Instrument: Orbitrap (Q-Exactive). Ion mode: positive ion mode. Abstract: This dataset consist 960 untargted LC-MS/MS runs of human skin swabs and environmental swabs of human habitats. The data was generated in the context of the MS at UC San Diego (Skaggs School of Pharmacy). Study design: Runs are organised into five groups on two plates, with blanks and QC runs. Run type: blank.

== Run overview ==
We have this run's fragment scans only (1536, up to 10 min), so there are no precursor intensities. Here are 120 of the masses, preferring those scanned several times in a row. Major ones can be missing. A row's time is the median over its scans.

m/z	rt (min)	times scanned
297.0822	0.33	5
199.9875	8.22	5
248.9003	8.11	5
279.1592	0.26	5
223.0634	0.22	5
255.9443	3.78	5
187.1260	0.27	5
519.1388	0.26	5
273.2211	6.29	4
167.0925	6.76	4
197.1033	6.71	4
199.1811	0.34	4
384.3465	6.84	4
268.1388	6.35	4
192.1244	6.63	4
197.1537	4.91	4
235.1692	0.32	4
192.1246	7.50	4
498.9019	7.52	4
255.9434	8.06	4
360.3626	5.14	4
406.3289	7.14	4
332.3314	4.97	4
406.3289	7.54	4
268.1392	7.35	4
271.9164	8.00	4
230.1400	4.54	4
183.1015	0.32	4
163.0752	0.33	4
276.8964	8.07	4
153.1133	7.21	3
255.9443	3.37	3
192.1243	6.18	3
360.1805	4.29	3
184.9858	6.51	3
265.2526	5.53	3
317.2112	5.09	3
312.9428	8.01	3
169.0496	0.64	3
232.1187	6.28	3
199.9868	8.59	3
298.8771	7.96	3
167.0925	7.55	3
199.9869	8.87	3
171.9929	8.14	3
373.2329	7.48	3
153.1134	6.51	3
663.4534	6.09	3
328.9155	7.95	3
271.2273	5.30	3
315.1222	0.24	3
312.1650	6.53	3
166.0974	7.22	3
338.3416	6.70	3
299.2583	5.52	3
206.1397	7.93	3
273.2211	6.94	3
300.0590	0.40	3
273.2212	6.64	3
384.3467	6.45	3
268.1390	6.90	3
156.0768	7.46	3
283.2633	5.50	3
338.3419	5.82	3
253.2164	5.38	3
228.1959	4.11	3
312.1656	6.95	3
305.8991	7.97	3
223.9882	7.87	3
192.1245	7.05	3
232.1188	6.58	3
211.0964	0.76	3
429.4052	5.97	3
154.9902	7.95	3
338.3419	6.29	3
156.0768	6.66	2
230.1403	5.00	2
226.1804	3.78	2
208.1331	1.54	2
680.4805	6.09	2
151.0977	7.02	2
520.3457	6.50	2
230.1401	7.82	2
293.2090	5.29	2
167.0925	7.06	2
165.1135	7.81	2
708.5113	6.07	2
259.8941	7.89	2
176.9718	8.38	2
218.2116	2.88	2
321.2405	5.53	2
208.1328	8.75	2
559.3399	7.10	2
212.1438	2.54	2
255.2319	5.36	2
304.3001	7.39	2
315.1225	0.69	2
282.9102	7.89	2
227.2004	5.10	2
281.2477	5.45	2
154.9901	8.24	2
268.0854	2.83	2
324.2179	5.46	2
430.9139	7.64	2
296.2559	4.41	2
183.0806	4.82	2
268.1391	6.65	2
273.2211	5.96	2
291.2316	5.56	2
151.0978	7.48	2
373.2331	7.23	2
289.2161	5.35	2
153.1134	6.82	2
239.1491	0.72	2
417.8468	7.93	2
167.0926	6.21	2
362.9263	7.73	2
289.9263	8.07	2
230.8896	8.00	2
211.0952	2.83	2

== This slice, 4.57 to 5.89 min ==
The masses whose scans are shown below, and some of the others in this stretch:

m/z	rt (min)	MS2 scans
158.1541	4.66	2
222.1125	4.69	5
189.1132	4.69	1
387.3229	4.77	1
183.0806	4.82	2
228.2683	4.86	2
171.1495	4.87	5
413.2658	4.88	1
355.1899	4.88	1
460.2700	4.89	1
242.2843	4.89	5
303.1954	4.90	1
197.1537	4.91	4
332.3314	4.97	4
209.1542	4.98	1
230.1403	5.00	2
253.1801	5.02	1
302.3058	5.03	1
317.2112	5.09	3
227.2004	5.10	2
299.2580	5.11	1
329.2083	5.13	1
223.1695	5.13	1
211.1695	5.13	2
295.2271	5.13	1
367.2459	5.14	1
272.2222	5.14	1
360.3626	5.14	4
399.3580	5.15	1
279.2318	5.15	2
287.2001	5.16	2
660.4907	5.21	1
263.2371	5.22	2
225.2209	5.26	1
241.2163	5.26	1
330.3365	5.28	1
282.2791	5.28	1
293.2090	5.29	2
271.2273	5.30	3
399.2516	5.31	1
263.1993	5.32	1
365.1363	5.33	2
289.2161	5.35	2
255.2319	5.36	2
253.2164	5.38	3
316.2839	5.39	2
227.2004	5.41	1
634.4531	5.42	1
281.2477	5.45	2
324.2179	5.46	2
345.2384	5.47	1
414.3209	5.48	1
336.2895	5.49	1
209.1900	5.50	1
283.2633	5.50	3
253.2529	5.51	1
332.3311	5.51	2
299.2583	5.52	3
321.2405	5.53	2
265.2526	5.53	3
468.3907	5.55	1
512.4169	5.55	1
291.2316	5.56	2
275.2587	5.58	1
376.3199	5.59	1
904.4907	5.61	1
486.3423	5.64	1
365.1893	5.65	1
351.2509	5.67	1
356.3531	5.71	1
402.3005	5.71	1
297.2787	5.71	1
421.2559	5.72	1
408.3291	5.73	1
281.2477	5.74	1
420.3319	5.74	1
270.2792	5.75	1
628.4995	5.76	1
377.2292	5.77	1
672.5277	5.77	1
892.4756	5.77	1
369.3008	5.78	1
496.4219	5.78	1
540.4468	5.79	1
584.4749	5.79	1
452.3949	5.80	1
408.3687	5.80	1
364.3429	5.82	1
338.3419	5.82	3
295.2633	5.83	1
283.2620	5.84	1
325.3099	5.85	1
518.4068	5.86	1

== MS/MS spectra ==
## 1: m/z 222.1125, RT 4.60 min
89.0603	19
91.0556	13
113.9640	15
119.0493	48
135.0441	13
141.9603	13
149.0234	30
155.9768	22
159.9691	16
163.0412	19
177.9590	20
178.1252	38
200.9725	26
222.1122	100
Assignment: Fragments: 149.0234 C8H5O3+, 135.0441 C8H7O2+, 119.0493 C8H7O+. Ion formula probably C12H16NO3+.

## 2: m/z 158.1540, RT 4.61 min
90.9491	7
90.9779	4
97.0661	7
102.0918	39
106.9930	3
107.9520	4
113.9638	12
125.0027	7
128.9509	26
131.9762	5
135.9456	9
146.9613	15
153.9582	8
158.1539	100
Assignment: Ion formula probably C9H20NO+.

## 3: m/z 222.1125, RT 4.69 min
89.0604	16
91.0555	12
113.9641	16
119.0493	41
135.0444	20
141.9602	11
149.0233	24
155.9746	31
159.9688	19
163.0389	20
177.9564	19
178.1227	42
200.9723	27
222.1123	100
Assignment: Fragment formulas: 178.1227 C11H16NO+, 149.0233 C8H5O3+, 119.0493 C8H7O+. Ion formula probably C12H16NO3+.

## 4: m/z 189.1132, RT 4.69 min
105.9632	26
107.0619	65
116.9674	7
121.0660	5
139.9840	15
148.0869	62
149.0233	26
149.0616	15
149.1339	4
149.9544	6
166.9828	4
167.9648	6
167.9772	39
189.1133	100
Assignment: Ion formula probably C9H17O4+. A better scan would help confirm this. Much of the strong signal is not assigned to this ion.

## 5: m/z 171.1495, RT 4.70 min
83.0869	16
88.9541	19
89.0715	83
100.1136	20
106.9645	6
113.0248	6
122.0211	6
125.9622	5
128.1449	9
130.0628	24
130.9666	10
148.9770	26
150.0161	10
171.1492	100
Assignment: Ion C9H19N2O+, likely [M+H]+ of C9H18N2O; structure open.

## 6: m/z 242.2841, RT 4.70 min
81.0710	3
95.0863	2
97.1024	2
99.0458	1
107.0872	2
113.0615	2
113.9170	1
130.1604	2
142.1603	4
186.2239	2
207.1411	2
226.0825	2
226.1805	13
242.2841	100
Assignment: Ion formula probably C16H36N+. A better scan would help confirm this.

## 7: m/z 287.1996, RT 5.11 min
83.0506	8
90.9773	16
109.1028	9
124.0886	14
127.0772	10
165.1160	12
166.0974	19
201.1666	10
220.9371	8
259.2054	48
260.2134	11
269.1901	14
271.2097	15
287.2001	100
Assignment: Ion formula probably C19H27O2+.

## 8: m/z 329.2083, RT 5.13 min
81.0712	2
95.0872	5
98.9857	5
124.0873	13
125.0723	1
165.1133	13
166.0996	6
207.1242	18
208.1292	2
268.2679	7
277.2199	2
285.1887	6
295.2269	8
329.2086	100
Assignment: Ion formula C19H30NaO3+; adduct and structure open. This ion alone may not settle the call.

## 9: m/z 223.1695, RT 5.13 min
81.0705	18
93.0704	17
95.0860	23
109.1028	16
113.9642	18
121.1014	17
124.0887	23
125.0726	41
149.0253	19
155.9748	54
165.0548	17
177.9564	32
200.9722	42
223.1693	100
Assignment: Assigned ions: 121.1014 C9H13+, 95.0860 C7H11+, 93.0704 C7H9+, 81.0705 C6H9+. Ion formula probably C14H23O2+. May be an in-source fragment. Much of the strong signal is not assigned to this ion.

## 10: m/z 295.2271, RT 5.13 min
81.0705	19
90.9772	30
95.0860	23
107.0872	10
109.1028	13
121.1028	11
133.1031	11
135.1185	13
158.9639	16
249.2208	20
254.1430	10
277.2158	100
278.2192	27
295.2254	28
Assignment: Fragment formulas: 95.0860 C7H11+, 81.0705 C6H9+. Ion formula C18H31O3+; adduct and structure open.

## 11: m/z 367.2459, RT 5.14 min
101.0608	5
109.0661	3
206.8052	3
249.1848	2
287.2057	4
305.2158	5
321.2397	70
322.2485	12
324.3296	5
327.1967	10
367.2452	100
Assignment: Ion formula probably C19H36NaO5+.

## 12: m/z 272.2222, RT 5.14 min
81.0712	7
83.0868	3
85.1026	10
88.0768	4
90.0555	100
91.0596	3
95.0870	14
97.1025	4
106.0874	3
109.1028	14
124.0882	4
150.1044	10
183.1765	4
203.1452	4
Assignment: [M+H]+ of C15H29NO3; a weak lead is N-Dodecanoyl-N-methylglycine, CCCCCCCCCCCC(=O)N(C)CC(=O)O or something close to it. Class: Carboxylic acids and derivatives. A better scan would help confirm this.

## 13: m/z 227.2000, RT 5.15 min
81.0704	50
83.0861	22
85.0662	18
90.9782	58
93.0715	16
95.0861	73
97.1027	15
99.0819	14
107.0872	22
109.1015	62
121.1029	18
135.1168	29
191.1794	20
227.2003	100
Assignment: Ion formula C14H27O2+; adduct and structure open. A better scan would help confirm this.

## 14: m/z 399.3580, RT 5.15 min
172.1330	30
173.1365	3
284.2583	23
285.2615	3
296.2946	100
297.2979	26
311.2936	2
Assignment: Assigned product ions: 284.2583 C17H34NO2+, 172.1330 C9H18NO2+. Ion formula C23H47N2O3+; adduct and structure open.

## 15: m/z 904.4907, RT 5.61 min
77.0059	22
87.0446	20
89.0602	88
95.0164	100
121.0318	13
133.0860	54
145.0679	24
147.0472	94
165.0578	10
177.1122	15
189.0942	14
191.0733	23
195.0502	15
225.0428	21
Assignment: Small ions: 89.0602 C4H9O2+, 87.0446 C4H7O2+. Commonly read as 89.0602 (polyethylene glycol unit), though other structures fit.

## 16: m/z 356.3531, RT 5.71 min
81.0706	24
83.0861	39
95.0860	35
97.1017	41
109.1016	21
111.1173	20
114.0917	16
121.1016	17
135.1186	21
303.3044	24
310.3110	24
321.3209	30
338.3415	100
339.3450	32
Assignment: Ion C22H46NO2+, likely [M+H]+ of C22H45NO2; structure open.

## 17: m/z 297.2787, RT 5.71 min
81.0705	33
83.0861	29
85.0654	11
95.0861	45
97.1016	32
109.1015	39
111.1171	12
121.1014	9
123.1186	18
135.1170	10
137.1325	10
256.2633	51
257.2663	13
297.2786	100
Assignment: Peaks explained: 109.1015 C8H13+, 95.0861 C7H11+, 81.0705 C6H9+. Ion C19H37O2+, likely [M+H]+ of C19H36O2; structure open.

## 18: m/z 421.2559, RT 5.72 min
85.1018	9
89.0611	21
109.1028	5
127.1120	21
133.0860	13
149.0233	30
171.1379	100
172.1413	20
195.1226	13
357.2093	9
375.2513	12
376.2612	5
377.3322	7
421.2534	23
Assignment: Ion formula probably C22H38NaO6+. This ion alone may not settle the call.

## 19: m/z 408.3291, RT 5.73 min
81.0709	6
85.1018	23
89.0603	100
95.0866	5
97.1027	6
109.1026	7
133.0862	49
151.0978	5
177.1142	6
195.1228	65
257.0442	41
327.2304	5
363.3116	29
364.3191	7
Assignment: Small ions: 133.0862 C6H13O3+, 89.0603 C4H9O2+, 85.1018 C6H13+. Commonly read as 133.0862 (polyethylene glycol unit), 89.0603 (polyethylene glycol unit), though other structures fit.

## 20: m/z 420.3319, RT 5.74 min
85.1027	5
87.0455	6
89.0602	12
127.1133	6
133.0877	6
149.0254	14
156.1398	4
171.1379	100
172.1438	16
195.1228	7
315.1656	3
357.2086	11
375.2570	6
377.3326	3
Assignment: [M+NH4]+ of C22H42O6, probably Triethylene glycol bis(2-ethylhexanoate), CCCCC(CC)C(=O)OCCOCCOCCOC(=O)C(CC)CCCC. A better scan would help confirm this.
Possible structures for C22H42O6 [M+NH4]+ (probability): 0.80 Triethylene glycol bis(2-ethylhexanoate), CCCCC(CC)C(=O)OCCOCCOCCOC(=O)C(CC)CCCC | 0.20 other

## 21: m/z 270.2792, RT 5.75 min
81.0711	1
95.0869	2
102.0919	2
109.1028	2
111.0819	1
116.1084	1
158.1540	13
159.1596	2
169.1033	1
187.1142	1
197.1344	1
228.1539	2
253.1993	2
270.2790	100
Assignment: Fragment formulas: 158.1540 C9H20NO+, 116.1084 C6H14NO+, 102.0919 C5H12NO+, 81.0711 C6H9+. Ion C17H36NO+, likely [M+H]+ of C17H35NO; structure open.
Possible structures for C17H35NO [M+H]+ (probability): 0.27 N-octylnonanamide, CCCCCCCCNC(=O)CCCCCCCC | 0.04 7-methyl-N-octyloctanamide, CCCCCCCCNC(=O)CCCCCC(C)C | 0.69 other

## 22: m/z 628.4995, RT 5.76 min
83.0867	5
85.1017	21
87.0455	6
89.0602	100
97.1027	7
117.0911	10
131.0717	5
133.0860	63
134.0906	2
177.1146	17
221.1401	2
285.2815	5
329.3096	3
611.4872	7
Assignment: Assigned ions: 133.0860 C6H13O3+, 89.0602 C4H9O2+. [M+NH4]+ of C32H66O10; a weak lead is CCCCCCCCCCCCCCOCCOCCOCCOCCOCCOCCOCCOCCOCCO or something close to it. Class: Organooxygen compounds.

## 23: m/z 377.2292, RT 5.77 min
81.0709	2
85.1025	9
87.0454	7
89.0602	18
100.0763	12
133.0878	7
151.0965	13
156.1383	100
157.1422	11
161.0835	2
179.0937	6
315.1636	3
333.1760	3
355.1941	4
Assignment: Ion formula probably C20H34NaO5+. This ion alone may not settle the call. Much of the strong signal is not assigned to this ion.

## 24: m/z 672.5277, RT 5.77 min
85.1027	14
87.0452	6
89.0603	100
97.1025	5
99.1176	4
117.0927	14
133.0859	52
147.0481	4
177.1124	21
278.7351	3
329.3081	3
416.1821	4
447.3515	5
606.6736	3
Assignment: Assigned product ions: 133.0859 C6H13O3+, 89.0603 C4H9O2+. Ion C34H74NO11+, likely [M+NH4]+ of C34H70O11; structure open. Class: Organooxygen compounds.
Possible structures for C34H70O11 [M+NH4]+ (probability): 0.28 CCCCCCCCCCCCCCOCCOCCOCCOCCOCCOCCOCCOCCOCCOCCO | 0.05 CCCCCCCCCCCCC(C)OCCOCCOCCOCCOCCOCCOCCOCCOCCOCCO (in silico) | 0.67 other

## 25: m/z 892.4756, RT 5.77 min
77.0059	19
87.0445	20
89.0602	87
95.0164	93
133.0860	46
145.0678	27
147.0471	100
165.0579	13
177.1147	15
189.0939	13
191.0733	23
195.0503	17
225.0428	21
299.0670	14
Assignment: Small ions: 89.0602 C4H9O2+, 87.0445 C4H7O2+. Commonly read as 89.0602 (polyethylene glycol unit), though other structures fit.

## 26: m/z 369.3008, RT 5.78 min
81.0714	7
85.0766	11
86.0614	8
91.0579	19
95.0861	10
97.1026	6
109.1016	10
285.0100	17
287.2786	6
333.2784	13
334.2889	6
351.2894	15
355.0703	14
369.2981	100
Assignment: Small ions: 109.1016 C8H13+, 95.0861 C7H11+, 85.0766 C4H9N2+.

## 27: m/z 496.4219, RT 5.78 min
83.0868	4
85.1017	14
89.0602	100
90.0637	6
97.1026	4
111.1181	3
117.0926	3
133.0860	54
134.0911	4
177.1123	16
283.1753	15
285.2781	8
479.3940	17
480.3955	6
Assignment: [M+NH4]+ of C26H54O7; a weak lead is 3,6,9,12,15,18-Hexaoxadotriacontan-1-ol, CCCCCCCCCCCCCCOCCOCCOCCOCCOCCOCCO or something close to it.

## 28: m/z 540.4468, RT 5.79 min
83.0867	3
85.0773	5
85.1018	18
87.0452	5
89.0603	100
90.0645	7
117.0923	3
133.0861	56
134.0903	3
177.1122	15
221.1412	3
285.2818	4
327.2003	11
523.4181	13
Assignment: [M+NH4]+ of C28H58O8; a weak lead is CCCCCCCCCCCCCCOCCOCCOCCOCCOCCOCCOCCO or something close to it. Class: Organooxygen compounds. A better scan would help confirm this.
Possible structures for C28H58O8 [M+NH4]+ (probability): 0.15 CCCCCCCCCCCCCCOCCOCCOCCOCCOCCOCCOCCO | 0.05 CCCCCCCCCCCCOCC(C)OCC(C)OCCOCCOCCOCCOCCO | 0.80 other

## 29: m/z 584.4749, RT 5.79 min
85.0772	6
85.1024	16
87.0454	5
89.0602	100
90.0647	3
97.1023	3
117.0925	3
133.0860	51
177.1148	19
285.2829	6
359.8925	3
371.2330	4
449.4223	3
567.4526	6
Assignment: [M+NH4]+ of C30H62O9; a weak lead is CCCCCCCCCCCCCCOCCOCCOCCOCCOCCOCCOCCOCCO or something close to it. Class: Organooxygen compounds.

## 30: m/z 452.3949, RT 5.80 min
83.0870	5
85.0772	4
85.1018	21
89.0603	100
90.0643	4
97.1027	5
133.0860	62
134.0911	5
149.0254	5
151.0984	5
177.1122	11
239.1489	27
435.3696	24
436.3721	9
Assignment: Peaks explained: 435.3696 C24H51O6+, 239.1489 C10H23O6+. [M+NH4]+ of C24H50O6; a weak lead is CCCCCCCCCCCCCCOCCOCCOCCOCCOCCO or something close to it. Class: Organooxygen compounds.

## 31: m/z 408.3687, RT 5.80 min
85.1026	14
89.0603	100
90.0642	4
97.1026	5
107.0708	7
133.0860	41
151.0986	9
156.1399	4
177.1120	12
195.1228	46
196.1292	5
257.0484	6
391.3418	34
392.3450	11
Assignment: Fragment formulas: 391.3418 C22H47O5+, 195.1228 C8H19O5+. [M+NH4]+ of C22H46O5; a weak lead is 2-[2-[2-(2-tetradecoxyethoxy)ethoxy]ethoxy]ethanol, CCCCCCCCCCCCCCOCCOCCOCCOCCO or something close to it.

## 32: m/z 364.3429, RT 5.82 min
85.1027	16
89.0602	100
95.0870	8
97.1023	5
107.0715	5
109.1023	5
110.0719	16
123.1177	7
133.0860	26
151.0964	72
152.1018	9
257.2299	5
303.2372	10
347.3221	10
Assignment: Ion formula probably C20H46NO4+. A better scan would help confirm this.
Possible structures for C20H42O4 [M+NH4]+ (probability): 0.28 2-[2-(2-tetradecoxyethoxy)ethoxy]ethanol, CCCCCCCCCCCCCCOCCOCCOCCO | 0.04 2-[2-(2-tetradecan-2-yloxyethoxy)ethoxy]ethanol, CCCCCCCCCCCCC(C)OCCOCCOCCO | 0.68 other

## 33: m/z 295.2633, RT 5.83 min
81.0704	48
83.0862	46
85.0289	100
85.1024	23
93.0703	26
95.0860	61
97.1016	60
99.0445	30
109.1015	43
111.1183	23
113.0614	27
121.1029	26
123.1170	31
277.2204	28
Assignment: Ranked ion formulas (unconfirmed): C19H35O2+ 0.94. Assuming C19H35O2+: peaks explained: 109.1015 C8H13+, 97.1016 C7H13+, 95.0860 C7H11+, 85.0289 C4H5O2+, 83.0862 C6H11+, 81.0704 C6H9+.

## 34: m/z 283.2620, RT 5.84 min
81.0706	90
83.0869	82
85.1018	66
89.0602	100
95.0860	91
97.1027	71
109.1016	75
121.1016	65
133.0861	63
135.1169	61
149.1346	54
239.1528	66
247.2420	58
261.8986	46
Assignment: Ion formula probably C18H35O2+. A better scan would help confirm this.

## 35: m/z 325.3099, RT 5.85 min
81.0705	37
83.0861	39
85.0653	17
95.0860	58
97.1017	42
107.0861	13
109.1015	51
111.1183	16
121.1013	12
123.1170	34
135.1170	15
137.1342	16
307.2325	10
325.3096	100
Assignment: Assigned ions: 109.1015 C8H13+, 97.1017 C7H13+, 95.0860 C7H11+, 83.0861 C6H11+. Ion C21H41O2+, likely [M+H]+ of C21H40O2; structure open.

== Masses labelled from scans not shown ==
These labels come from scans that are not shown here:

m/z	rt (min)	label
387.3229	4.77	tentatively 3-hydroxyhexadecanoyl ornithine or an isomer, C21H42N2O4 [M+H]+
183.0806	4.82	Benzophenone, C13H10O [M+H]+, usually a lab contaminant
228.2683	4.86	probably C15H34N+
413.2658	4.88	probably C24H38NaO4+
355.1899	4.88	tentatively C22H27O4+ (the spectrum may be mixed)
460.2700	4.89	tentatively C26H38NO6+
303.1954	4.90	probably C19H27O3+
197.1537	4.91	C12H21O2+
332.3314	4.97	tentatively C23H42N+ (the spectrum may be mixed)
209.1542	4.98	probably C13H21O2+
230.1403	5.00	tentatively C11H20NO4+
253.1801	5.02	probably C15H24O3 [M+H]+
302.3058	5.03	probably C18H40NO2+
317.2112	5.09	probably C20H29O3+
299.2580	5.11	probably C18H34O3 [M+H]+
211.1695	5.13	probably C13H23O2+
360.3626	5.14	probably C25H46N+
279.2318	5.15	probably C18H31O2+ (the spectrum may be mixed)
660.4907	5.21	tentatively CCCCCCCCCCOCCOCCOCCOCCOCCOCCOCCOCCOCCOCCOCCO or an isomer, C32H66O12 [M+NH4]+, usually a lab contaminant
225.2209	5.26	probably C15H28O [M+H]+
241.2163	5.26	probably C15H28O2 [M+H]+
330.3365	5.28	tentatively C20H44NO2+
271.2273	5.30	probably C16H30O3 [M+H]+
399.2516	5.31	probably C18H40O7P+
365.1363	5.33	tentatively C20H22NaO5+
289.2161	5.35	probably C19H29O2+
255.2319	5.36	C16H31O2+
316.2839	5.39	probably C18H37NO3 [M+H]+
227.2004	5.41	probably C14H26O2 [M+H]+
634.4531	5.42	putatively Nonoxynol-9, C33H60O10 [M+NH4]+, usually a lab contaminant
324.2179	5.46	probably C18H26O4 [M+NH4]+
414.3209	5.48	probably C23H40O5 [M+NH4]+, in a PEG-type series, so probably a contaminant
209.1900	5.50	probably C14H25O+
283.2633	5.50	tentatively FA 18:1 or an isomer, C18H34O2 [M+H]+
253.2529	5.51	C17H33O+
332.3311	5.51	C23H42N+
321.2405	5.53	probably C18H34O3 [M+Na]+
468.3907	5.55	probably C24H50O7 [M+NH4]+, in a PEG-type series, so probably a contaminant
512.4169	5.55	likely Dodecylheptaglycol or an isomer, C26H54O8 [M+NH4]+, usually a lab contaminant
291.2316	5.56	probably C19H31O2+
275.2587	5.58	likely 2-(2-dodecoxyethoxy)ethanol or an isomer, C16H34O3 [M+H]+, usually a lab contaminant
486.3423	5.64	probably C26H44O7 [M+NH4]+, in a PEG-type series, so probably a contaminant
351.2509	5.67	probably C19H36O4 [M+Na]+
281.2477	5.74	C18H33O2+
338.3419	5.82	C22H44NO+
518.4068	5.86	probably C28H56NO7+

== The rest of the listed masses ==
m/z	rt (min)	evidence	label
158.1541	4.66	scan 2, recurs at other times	tentatively C9H20NO+ (perhaps background, or a peak's tail)
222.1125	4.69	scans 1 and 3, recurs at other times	tentatively C12H16NO3+ (perhaps background, or a peak's tail)
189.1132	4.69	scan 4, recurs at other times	tentatively C9H17O4+ (the spectrum may be mixed) (perhaps background, or a peak's tail)
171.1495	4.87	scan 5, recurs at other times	probably C9H18N2O [M+H]+ (perhaps background, or a peak's tail)
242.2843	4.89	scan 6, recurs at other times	tentatively C16H36N+ (perhaps background, or a peak's tail)
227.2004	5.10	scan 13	probably C14H27O2+
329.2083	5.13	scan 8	probably C19H30NaO3+
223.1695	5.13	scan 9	tentatively C14H23O2+ (the spectrum may be mixed)
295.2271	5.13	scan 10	probably C18H31O3+
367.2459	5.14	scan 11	tentatively C19H36NaO5+
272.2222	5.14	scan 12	tentatively N-Dodecanoyl-N-methylglycine or an isomer, C15H29NO3 [M+H]+, usually a lab contaminant
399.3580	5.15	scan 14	probably C23H47N2O3+
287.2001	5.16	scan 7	tentatively C19H27O2+
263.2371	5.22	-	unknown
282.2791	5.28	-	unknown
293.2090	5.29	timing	probably [M+Na]+ of the molecule that gives 271.2273 (C16H30O3)
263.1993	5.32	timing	probably [M+Na]+ of the molecule that gives 241.2163 (C15H28O2)
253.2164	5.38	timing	probably [M+H-H2O]+ of the molecule that gives 271.2273 (C16H30O3)
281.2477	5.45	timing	probably [M+H-H2O]+ of the molecule that gives 321.2405 (C18H34O3)
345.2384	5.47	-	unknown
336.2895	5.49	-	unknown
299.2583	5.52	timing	probably [M+H]+ of the molecule that gives 321.2405 (C18H34O3)
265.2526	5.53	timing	probably [M+H-H2O]+ of the molecule that gives 283.2633 (tentatively FA 18:1 or an isomer)
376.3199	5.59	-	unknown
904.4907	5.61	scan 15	unknown
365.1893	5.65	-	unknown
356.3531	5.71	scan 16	probably C22H45NO2 [M+H]+
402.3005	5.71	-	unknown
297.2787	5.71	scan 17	probably C19H36O2 [M+H]+
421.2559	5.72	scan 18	tentatively C22H38NaO6+
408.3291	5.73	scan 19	unknown
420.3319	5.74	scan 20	likely Triethylene glycol bis(2-ethylhexanoate), C22H42O6 [M+NH4]+, usually a lab contaminant
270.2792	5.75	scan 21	probably C17H35NO [M+H]+
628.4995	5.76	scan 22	tentatively CCCCCCCCCCCCCCOCCOCCOCCOCCOCCOCCOCCOCCOCCO or an isomer, C32H66O10 [M+NH4]+, usually a lab contaminant
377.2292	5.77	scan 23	tentatively C20H34NaO5+ (the spectrum may be mixed)
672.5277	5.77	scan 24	probably C34H70O11 [M+NH4]+, in a PEG-type series, so probably a contaminant
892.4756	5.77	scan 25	unknown
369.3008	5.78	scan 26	unknown
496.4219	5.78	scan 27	tentatively 3,6,9,12,15,18-Hexaoxadotriacontan-1-ol or an isomer, C26H54O7 [M+NH4]+, usually a lab contaminant
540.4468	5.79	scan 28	tentatively CCCCCCCCCCCCCCOCCOCCOCCOCCOCCOCCOCCO or an isomer, C28H58O8 [M+NH4]+, usually a lab contaminant
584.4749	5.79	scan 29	tentatively CCCCCCCCCCCCCCOCCOCCOCCOCCOCCOCCOCCOCCO or an isomer, C30H62O9 [M+NH4]+, usually a lab contaminant
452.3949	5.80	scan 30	tentatively CCCCCCCCCCCCCCOCCOCCOCCOCCOCCO or an isomer, C24H50O6 [M+NH4]+, usually a lab contaminant
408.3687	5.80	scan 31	tentatively 2-[2-[2-(2-tetradecoxyethoxy)ethoxy]ethoxy]ethanol or an isomer, C22H46O5 [M+NH4]+, usually a lab contaminant
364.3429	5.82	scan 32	tentatively C20H46NO4+, in a PEG-type series, so probably a contaminant
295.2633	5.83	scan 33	unknown
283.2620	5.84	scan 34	tentatively C18H35O2+
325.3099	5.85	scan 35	probably C21H40O2 [M+H]+

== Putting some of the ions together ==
- At 5.26 min, 2 masses probably come from one molecule, C15H28O2: 241.2163 [M+H]+ and 263.1993 [M+Na]+.
- At 5.30 min, 3 masses probably come from one molecule, C16H30O3: 271.2273 [M+H]+, 293.2090 [M+Na]+ and 253.2164 [M+H-H2O]+.
- At 5.50 min, 2 masses probably come from one molecule, tentatively FA 18:1 or an isomer (C18H34O2): 283.2633 [M+H]+ and 265.2526 [M+H-H2O]+.
- At 5.53 min, 3 masses probably come from one molecule, C18H34O3: 321.2405 [M+Na]+, 299.2583 [M+H]+ and 281.2477 [M+H-H2O]+.